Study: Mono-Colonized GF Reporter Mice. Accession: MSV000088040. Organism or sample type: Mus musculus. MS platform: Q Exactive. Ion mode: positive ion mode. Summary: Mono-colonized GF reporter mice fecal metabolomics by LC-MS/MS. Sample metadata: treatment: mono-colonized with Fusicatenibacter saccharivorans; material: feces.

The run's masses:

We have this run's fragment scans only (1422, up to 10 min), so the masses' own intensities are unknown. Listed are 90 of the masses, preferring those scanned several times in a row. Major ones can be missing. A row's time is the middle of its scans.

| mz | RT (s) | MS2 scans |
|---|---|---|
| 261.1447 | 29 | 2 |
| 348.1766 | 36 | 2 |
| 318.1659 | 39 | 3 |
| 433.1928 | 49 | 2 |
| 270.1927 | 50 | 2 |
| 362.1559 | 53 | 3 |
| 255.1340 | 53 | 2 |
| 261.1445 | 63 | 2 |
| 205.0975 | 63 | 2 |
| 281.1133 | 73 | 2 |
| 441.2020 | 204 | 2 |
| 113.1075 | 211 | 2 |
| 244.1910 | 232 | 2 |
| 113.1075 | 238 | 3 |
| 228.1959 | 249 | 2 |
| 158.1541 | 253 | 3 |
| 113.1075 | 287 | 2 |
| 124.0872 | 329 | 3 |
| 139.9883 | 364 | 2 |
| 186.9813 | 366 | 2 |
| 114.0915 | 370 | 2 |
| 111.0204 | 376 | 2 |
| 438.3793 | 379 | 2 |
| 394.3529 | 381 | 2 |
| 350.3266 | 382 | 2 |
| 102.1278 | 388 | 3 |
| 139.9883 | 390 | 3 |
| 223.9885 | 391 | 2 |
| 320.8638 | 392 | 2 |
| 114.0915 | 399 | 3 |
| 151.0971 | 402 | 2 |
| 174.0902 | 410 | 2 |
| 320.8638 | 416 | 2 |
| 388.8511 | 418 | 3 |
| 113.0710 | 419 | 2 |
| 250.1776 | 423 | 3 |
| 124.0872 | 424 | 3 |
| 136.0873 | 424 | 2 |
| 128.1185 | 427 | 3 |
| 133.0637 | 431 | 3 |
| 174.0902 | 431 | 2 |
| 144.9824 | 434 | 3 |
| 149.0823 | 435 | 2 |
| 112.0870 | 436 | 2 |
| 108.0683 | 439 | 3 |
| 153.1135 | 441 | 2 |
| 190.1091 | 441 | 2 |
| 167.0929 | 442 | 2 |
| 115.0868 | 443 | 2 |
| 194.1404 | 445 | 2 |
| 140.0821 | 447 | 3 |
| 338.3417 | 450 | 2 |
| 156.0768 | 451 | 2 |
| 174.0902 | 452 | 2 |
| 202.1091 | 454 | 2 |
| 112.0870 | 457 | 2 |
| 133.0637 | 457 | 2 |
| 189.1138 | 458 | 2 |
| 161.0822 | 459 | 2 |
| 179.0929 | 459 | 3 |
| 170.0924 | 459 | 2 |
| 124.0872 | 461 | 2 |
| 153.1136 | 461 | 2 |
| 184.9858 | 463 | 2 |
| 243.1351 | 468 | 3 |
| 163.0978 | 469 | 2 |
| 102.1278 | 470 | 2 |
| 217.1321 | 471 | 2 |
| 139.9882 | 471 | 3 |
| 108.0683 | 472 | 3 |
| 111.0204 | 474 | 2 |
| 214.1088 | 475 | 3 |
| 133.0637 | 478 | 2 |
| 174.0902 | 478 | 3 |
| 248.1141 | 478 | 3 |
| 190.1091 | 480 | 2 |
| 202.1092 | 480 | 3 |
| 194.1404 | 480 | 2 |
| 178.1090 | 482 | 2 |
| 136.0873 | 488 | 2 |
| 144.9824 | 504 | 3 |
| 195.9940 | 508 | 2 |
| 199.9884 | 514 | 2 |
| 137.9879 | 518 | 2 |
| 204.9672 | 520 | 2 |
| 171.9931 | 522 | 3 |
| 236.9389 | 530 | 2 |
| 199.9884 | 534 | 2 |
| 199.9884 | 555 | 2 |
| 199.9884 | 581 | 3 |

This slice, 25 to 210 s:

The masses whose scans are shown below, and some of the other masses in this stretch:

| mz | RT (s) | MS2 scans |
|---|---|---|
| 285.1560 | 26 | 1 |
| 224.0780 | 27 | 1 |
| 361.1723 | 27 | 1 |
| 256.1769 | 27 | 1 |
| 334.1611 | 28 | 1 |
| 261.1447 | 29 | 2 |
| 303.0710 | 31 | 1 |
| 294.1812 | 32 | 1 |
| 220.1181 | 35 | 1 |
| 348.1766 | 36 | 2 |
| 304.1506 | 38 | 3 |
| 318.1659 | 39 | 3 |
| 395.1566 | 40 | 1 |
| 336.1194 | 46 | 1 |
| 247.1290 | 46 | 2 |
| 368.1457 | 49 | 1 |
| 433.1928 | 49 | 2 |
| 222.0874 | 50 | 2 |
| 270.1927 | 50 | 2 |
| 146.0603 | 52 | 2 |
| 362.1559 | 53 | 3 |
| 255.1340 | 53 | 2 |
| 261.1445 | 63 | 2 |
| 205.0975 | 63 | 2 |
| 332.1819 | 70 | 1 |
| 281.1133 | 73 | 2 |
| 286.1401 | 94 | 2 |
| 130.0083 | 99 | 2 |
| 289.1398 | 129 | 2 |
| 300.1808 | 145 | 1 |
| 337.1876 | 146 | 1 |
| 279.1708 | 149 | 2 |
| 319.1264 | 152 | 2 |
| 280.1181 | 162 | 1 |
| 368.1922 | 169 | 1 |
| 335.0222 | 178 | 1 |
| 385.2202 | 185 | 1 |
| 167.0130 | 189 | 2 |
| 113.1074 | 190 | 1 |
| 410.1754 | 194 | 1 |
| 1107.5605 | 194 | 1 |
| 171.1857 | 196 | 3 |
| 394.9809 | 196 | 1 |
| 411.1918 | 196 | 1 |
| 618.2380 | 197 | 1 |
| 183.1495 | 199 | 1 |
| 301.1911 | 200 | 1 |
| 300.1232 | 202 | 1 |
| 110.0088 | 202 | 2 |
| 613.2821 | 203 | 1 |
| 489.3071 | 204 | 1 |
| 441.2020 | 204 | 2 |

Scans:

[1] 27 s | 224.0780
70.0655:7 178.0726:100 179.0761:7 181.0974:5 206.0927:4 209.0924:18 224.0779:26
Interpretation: The ion is C8H10N5O3+.
Peaks: 70.0655 C4H8N+ | 178.0726 C7H8N5O+ (loss of CH2O2) | 224.0779 C8H10N5O3+ precursor

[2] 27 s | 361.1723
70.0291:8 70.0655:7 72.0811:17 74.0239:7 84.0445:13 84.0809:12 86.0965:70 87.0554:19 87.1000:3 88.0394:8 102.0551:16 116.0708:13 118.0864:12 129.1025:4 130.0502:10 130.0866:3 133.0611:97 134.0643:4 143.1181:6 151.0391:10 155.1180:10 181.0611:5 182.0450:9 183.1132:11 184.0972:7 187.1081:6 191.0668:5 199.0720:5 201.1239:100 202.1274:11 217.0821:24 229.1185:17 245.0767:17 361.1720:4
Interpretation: Likely formula C14H24N4O7 ([M+H]+, ion C14H25N4O7+).
Peaks: 70.0291 C3H4NO+ | 70.0655 C4H8N+ | 72.0811 C4H10N+ | 74.0239 C2H4NO2+ | 84.0445 C4H6NO+ | 84.0809 C5H10N+ | 86.0965 C5H12N+ | 87.0554 C3H7N2O+ | 88.0394 C3H6NO2+ | 102.0551 C4H8NO2+ | 116.0708 C5H10NO2+ | 118.0864 C5H12NO2+ | 129.1025 C6H13N2O+ | 130.0502 C5H8NO3+ | 133.0611 C4H9N2O3+ | 143.1181 C7H15N2O+ | 151.0391 C8H7O3+ | 155.1180 C8H15N2O+ | 181.0611 C8H9N2O3+ | 182.0450 C8H8NO4+ | 183.1132 C9H15N2O2+ | 184.0972 C9H14NO3+ | 187.1081 C8H15N2O3+ | 191.0668 C6H11N2O5+ | 199.0720 C8H11N2O4+ | 201.1239 C9H17N2O3+ | 217.0821 C8H13N2O5+ | 229.1185 C10H17N2O4+ | 245.0767 C9H13N2O6+ | 361.1720 C14H25N4O7+ precursor

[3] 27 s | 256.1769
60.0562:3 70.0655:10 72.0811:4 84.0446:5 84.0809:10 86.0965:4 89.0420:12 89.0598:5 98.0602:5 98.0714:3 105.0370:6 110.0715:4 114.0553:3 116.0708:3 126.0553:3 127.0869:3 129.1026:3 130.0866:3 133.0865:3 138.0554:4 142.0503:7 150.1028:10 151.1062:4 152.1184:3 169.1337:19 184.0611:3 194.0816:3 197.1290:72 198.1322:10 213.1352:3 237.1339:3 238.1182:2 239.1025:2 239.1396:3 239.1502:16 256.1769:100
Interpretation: Tentative composition C11H22N5O2+.
Peaks: 70.0655 C4H8N+ | 72.0811 C4H10N+ | 84.0446 C4H6NO+ | 84.0809 C5H10N+ | 86.0965 C5H12N+ | 98.0602 C5H8NO+ | 98.0714 C4H8N3+ | 110.0715 C5H8N3+ | 114.0553 C5H8NO2+ | 116.0708 C5H10NO2+ | 126.0553 C6H8NO2+ | 127.0869 C6H11N2O+ | 138.0554 C7H8NO2+ | 150.1028 C8H12N3+ | 152.1184 C8H14N3+ | 169.1337 C9H17N2O+ (loss of C2H5N3O) | 197.1290 C10H17N2O2+ (loss of CH5N3) | 239.1502 C11H19N4O2+ (loss of NH3) | 256.1769 C11H22N5O2+ precursor

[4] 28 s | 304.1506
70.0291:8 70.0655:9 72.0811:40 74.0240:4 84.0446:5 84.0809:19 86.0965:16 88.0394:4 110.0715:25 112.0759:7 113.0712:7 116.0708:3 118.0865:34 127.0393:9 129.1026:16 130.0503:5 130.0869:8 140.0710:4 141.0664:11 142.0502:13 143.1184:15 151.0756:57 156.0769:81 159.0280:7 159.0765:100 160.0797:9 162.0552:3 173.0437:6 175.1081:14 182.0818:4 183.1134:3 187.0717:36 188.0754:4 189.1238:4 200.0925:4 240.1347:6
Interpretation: Likely formula C12H21N3O6 ([M+H]+, ion C12H22N3O6+).
Peaks: 70.0291 C3H4NO+ | 70.0655 C4H8N+ | 72.0811 C4H10N+ | 74.0240 C2H4NO2+ | 84.0446 C4H6NO+ | 84.0809 C5H10N+ | 86.0965 C5H12N+ | 88.0394 C3H6NO2+ | 110.0715 C5H8N3+ | 113.0712 C5H9N2O+ | 118.0865 C5H12NO2+ | 127.0393 C6H7O3+ | 129.1026 C6H13N2O+ | 130.0503 C5H8NO3+ | 130.0869 C6H12NO2+ | 141.0664 C6H9N2O2+ | 142.0502 C6H8NO3+ | 143.1184 C7H15N2O+ | 151.0756 C9H11O2+ | 156.0769 C6H10N3O2+ | 159.0765 C6H11N2O3+ | 175.1081 C7H15N2O3+ | 182.0818 C9H12NO3+ | 187.0717 C7H11N2O4+ | 189.1238 C8H17N2O3+ | 200.0925 C9H14NO4+ | 240.1347 C11H18N3O3+ (loss of CH2O2 + H2O)

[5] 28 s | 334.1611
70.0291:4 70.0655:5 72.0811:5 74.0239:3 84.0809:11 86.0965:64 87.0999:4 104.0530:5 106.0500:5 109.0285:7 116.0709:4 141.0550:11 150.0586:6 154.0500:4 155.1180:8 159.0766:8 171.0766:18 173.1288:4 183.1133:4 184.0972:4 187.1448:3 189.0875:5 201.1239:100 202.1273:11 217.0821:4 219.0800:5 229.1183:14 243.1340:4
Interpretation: Likely formula C13H23N3O7 ([M+H]+, ion C13H24N3O7+).
Peaks: 70.0655 C4H8N+ | 72.0811 C4H10N+ | 84.0809 C5H10N+ | 86.0965 C5H12N+ | 106.0500 C3H8NO3+ | 109.0285 C6H5O2+ | 116.0709 C5H10NO2+ | 141.0550 C7H9O3+ | 155.1180 C8H15N2O+ | 159.0766 C6H11N2O3+ | 171.0766 C7H11N2O3+ | 173.1288 C8H17N2O2+ | 184.0972 C9H14NO3+ | 189.0875 C7H13N2O4+ | 201.1239 C9H17N2O3+ | 229.1183 C10H17N2O4+

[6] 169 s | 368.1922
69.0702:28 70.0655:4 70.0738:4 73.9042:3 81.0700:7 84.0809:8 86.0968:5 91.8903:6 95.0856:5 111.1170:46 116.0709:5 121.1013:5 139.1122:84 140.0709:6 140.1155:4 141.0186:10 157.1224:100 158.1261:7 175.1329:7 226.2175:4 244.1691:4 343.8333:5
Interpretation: Likely formula C15H26O9 ([M+NH4]+, ion C15H30NO9+).
Peaks: 69.0702 C5H9+ | 81.0700 C6H9+ | 95.0856 C7H11+ | 111.1170 C8H15+ | 121.1013 C9H13+ | 139.1122 C9H15O+ | 141.0186 C6H5O4+ | 157.1224 C9H17O2+ | 175.1329 C9H19O3+

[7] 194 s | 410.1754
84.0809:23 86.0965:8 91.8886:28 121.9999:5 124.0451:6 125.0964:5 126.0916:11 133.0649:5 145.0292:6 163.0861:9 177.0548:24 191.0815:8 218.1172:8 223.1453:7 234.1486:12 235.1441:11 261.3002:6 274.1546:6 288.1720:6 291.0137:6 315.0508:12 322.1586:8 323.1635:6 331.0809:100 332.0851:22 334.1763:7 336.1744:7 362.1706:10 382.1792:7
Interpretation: The ion is C19H28N3O5S+. This scan alone may not settle the call. Some main peaks are unassigned, so the spectrum may be mixed.

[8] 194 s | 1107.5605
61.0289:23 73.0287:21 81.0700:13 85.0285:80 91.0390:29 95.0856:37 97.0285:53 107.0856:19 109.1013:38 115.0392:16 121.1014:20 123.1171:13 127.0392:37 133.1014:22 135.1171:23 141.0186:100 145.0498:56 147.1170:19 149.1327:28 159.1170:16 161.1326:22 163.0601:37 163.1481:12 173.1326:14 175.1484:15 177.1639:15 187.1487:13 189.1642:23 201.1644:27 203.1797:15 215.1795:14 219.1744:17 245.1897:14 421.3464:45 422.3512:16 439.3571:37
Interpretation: Tentatively CC1(C)CC2C3=CCC4C5(C)CCC(OC6OC(C(=O)O)C(O)C(O)C6OC6OC(CO)C(O)C(O)C6OC6OC(CO)C(O)C(O)C6O)C(C)(CO)C5CCC4(C)C3(C)CCC2(C)C(OC2OCC(O)C(O)C2O)C1O or a related isomer (C53H86O24, [M+H]+). Likely class: Prenol lipids.
Peaks: 61.0289 C2H5O2+ | 73.0287 C3H5O2+ | 81.0700 C6H9+ | 85.0285 C4H5O2+ | 91.0390 C3H7O3+ | 95.0856 C7H11+ | 97.0285 C5H5O2+ | 107.0856 C8H11+ | 109.1013 C8H13+ | 115.0392 C5H7O3+ | 121.1014 C9H13+ | 123.1171 C9H15+ | 127.0392 C6H7O3+ | 133.1014 C10H13+ | 135.1171 C10H15+ | 141.0186 C6H5O4+ | 145.0498 C6H9O4+ | 147.1170 C11H15+ | 149.1327 C11H17+ | 159.1170 C12H15+ | 161.1326 C12H17+ | 163.0601 C6H11O5+ | 163.1481 C12H19+ | 173.1326 C13H17+ | 175.1484 C13H19+ | 177.1639 C13H21+ | 187.1487 C14H19+ | 189.1642 C14H21+ | 201.1644 C15H21+ | 203.1797 C15H23+ | 215.1795 C16H23+ | 219.1744 C15H23O+ | 245.1897 C17H25O+ | 421.3464 C30H45O+ | 439.3571 C30H47O2+

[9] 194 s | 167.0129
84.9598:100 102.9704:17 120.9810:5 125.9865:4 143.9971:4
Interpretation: Likely inorganic or metal-containing ion.

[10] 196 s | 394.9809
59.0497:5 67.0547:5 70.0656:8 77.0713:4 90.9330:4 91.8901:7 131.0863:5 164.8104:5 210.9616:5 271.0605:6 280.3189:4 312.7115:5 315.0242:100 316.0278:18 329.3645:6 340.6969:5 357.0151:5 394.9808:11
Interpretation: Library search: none. Candidate ion formulas, none certain: C14H12BrN4O3S+, score 0.16. Precursor loses SO3 to 315.0242. Low-mass fragments fit 131.0863 C10H11+, 70.0656 C4H8N+, 59.0497 C3H7O+.

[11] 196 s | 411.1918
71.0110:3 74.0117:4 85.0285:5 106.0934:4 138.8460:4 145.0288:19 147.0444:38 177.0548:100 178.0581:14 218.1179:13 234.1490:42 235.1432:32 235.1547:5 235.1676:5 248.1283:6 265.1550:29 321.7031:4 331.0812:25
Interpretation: Likely formula C23H26N2O5 ([M+H]+, ion C23H27N2O5+).
Possible structures for C23H26N2O5 [M+H]+ (probability): 51% COc1cc(C=CC(=O)NCCCCNC(=O)C=Cc2ccc(O)cc2)ccc1O | 3% Coumaroyl feruloylputrescine, COc1cc(C=CC(=O)N(CCCCN)C(=O)C=Cc2ccc(O)cc2)ccc1O | 46% none of these
Peaks: 85.0285 C4H5O2+ | 145.0288 C9H5O2+ | 147.0444 C9H7O2+ | 177.0548 C10H9O3+ | 218.1179 C13H16NO2+ | 234.1490 C14H20NO2+ | 248.1283 C14H18NO3+ | 265.1550 C14H21N2O3+

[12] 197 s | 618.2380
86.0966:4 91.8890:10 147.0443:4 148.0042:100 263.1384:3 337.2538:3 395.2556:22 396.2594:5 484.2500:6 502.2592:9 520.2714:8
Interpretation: Tentatively 3-Sulfocholyltaurine, CC(CCC(=O)NCCS(=O)(=O)O)C1CCC2C3C(O)CC4CC(OS(=O)(=O)O)CCC4(C)C3CC(O)C12C or a related isomer (C26H45NO10S2, [M+Na]+). Likely class: Steroids and steroid derivatives.
Possible structures for C26H45NO10S2 [M+Na]+ (probability): 14% 3-Sulfocholyltaurine, CC(CCC(=O)NCCS(=O)(=O)O)C1CCC2C3C(O)CC4CC(OS(=O)(=O)O)CCC4(C)C3CC(O)C12C | 9% CC(CCC(=O)NCCS(=O)(=O)O)C1CCC2C3C(OS(=O)(=O)O)CC4CC(O)CCC4(C)C3CC(O)C12C | 7% CC(CCC(=O)NCCS(=O)(=O)O)C1CCC2C3C(OS(=O)(=O)O)C(O)C4CC(O)CCC4(C)C3CCC12C | 70% none of these
Peaks: 148.0042 C2H7NNaO3S+ | 520.2714 C26H43NNaO6S+ (loss of H2O4S)

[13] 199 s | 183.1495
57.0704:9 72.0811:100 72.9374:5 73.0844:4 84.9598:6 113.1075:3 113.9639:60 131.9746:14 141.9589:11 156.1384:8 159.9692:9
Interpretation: Likely formula C10H18N2O ([M+H]+, ion C10H19N2O+).
Peaks: 57.0704 C4H9+ | 72.0811 C4H10N+ | 156.1384 C9H18NO+ (loss of HCN)

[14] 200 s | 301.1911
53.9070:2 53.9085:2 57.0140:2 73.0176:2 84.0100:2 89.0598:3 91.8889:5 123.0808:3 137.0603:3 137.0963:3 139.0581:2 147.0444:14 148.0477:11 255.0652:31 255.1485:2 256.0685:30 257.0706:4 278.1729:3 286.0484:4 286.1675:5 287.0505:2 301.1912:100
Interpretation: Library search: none. No confident formula. Low-mass fragments fit 137.0963 C9H13O+, 137.0603 C8H9O2+, 123.0808 C8H11O+, 89.0598 C4H9O2+.

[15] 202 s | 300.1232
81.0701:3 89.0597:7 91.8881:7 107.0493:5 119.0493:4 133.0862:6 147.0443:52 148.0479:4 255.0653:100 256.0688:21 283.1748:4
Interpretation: Likely formula C17H14O4 ([M+NH4]+, ion C17H18NO4+).
Peaks: 107.0493 C7H7O+ | 147.0443 C9H7O2+ | 255.0653 C15H11O4+ (loss of C2H7N)

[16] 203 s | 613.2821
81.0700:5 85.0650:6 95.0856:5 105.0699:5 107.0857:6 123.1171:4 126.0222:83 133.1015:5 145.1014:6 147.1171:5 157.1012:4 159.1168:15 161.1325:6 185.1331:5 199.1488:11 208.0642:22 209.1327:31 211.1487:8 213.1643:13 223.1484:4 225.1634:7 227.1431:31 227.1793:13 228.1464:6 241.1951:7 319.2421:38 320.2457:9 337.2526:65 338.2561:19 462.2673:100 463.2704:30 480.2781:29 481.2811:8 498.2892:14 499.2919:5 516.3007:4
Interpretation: The ion is C26H49N2O10S2+. Likely class: Steroids and steroid derivatives.
Peaks: 81.0700 C6H9+ | 85.0650 C5H9O+ | 95.0856 C7H11+ | 105.0699 C8H9+ | 107.0857 C8H11+ | 123.1171 C9H15+ | 126.0222 C2H8NO3S+ | 133.1015 C10H13+ | 145.1014 C11H13+ | 147.1171 C11H15+ | 157.1012 C12H13+ | 159.1168 C12H15+ | 161.1325 C12H17+ | 185.1331 C14H17+ | 199.1488 C15H19+ | 208.0642 C7H14NO4S+ | 211.1487 C16H19+ | 213.1643 C16H21+ | 225.1634 C17H21+ | 227.1431 C16H19O+ | 227.1793 C17H23+ | 241.1951 C18H25+ | 516.3007 C26H46NO7S+ (loss of H3NO3S)

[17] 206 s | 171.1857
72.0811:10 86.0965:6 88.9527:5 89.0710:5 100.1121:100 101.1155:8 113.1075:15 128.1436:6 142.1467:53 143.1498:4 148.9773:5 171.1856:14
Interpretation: Likely formula C10H22N2 ([M+H]+, ion C10H23N2+).
Possible structures for C10H22N2 [M+H]+ (probability): 17% N,N,N',N'-tetraethylethene-1,2-diamine, CCN(C=CN(CC)CC)CC | 83% none of these
Peaks: 72.0811 C4H10N+ (loss of C6H13N) | 86.0965 C5H12N+ (loss of C5H11N) | 100.1121 C6H14N+ (loss of C4H9N) | 113.1075 C6H13N2+ (loss of C4H10) | 128.1436 C8H18N+ (loss of C2H5N) | 171.1856 C10H23N2+ precursor

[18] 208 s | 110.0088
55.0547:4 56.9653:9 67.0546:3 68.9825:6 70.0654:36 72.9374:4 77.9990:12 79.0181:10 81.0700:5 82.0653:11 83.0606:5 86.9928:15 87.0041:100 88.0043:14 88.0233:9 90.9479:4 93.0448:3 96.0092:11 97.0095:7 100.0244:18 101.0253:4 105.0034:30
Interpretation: Reads as magnesium adduct ion (MgC3H4NO2+).

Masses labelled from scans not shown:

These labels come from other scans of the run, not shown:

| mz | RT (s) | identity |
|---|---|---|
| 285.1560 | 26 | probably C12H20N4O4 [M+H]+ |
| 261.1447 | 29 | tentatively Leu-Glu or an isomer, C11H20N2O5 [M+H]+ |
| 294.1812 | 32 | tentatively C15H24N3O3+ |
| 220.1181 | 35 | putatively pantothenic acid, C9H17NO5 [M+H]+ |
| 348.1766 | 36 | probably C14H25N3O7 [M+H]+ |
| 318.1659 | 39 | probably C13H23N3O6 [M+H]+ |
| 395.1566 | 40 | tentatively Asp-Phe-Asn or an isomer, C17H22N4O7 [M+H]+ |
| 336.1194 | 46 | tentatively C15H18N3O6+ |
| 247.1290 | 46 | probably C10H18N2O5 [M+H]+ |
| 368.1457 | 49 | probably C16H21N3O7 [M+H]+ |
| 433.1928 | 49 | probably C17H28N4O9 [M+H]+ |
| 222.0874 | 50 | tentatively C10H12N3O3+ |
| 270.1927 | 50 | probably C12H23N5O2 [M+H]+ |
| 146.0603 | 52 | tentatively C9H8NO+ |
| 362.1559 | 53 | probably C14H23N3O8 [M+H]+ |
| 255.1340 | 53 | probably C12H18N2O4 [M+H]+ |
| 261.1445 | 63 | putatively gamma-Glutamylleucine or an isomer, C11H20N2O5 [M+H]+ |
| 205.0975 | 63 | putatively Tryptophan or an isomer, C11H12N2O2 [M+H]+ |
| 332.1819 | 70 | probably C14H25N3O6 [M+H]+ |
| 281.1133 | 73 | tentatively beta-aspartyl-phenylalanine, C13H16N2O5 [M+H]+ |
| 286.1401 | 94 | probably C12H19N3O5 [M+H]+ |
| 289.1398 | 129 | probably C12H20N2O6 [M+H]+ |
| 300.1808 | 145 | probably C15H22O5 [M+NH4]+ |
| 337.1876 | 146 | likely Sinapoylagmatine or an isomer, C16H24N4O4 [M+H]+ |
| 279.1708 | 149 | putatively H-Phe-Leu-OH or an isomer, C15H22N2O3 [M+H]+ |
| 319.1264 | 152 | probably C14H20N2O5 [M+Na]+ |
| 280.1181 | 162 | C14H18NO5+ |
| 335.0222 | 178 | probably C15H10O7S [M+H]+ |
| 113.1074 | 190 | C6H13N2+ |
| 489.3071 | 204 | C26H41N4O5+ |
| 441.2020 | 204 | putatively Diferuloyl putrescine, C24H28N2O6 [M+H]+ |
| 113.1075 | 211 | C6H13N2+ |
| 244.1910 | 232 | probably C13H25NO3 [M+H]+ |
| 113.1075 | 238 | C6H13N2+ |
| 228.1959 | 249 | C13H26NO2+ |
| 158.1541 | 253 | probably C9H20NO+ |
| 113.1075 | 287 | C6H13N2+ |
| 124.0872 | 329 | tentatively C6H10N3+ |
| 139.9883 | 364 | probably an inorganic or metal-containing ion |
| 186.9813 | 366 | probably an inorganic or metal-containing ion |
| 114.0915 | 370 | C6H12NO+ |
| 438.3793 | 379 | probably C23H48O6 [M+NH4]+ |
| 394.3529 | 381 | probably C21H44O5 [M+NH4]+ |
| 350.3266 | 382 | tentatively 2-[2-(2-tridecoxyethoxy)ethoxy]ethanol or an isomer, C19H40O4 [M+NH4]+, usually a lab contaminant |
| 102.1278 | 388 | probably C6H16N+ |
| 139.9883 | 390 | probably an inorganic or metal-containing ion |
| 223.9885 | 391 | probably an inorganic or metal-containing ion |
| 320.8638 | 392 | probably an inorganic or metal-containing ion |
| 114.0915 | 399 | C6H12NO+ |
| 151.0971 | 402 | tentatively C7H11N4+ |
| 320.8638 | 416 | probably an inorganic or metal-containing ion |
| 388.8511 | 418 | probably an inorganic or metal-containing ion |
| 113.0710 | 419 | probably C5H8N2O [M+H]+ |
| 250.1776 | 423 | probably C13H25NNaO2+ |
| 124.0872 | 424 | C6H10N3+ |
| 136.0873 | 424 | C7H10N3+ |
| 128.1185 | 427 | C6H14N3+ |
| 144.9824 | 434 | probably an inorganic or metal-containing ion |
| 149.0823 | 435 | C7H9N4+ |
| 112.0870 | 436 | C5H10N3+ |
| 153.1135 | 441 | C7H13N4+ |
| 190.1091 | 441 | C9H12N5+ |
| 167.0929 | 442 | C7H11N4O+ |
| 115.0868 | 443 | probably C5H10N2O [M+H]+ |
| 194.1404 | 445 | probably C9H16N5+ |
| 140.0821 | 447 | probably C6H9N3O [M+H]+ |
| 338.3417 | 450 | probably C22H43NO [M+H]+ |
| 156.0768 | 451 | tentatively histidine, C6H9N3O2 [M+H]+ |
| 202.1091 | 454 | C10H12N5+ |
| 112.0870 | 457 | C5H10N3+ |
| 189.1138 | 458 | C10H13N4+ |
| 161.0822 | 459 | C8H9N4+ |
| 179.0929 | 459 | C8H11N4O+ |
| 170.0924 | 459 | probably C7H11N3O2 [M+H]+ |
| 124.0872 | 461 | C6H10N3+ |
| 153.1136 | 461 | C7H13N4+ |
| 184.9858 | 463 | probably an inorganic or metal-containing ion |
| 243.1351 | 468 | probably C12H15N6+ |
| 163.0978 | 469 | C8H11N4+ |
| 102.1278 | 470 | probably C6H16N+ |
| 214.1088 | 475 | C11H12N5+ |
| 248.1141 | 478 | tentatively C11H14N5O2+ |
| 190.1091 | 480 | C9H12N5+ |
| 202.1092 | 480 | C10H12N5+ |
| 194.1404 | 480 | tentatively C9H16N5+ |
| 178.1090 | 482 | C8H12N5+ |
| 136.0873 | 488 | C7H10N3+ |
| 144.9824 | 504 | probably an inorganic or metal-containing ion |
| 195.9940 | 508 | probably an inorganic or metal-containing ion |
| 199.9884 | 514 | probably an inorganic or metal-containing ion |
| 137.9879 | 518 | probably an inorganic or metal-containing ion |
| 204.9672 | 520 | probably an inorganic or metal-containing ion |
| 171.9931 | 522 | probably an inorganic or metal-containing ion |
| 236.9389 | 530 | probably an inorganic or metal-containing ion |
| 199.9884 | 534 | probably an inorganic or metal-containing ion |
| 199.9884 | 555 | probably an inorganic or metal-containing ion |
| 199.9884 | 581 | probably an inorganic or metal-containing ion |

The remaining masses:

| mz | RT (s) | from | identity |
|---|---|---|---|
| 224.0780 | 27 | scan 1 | C8H10N5O3+ |
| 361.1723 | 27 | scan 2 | probably C14H24N4O7 [M+H]+ |
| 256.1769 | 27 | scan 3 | tentatively C11H22N5O2+ |
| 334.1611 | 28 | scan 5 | probably C13H23N3O7 [M+H]+ |
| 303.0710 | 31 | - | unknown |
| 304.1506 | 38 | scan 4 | probably C12H21N3O6 [M+H]+ |
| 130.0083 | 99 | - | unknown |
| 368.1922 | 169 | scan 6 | probably C15H26O9 [M+NH4]+ |
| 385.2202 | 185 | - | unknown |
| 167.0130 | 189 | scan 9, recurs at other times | probably an inorganic or metal-containing ion (perhaps background, or a peak's tail) |
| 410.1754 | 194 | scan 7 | probably C19H28N3O5S+ (the spectrum may be mixed) |
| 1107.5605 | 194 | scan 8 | tentatively CC1(C)CC2C3=CCC4C5(C)CCC(OC6OC(C(=O)O)C(O)C(O)C6OC6OC(CO)C(O)C(O)C6OC6OC(CO)C(O)C(O)C6O)C(C)(CO)C5CCC4(C)C3(C)CCC2(C)C(OC2OCC(O)C(O)C2O)C1O or an isomer, C53H86O24 [M+H]+ |
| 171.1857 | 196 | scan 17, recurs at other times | probably C10H22N2 [M+H]+ (perhaps background, or a peak's tail) |
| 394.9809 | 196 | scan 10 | unknown |
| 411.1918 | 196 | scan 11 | probably C23H26N2O5 [M+H]+ |
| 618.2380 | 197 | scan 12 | tentatively 3-Sulfocholyltaurine or an isomer, C26H45NO10S2 [M+Na]+ |
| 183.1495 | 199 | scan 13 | probably C10H18N2O [M+H]+ |
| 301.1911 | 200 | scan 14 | unknown |
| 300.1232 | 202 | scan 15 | probably C17H14O4 [M+NH4]+ |
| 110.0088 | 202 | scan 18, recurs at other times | probably a magnesium adduct ion (perhaps background, or a peak's tail) |
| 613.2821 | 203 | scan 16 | C26H49N2O10S2+ |
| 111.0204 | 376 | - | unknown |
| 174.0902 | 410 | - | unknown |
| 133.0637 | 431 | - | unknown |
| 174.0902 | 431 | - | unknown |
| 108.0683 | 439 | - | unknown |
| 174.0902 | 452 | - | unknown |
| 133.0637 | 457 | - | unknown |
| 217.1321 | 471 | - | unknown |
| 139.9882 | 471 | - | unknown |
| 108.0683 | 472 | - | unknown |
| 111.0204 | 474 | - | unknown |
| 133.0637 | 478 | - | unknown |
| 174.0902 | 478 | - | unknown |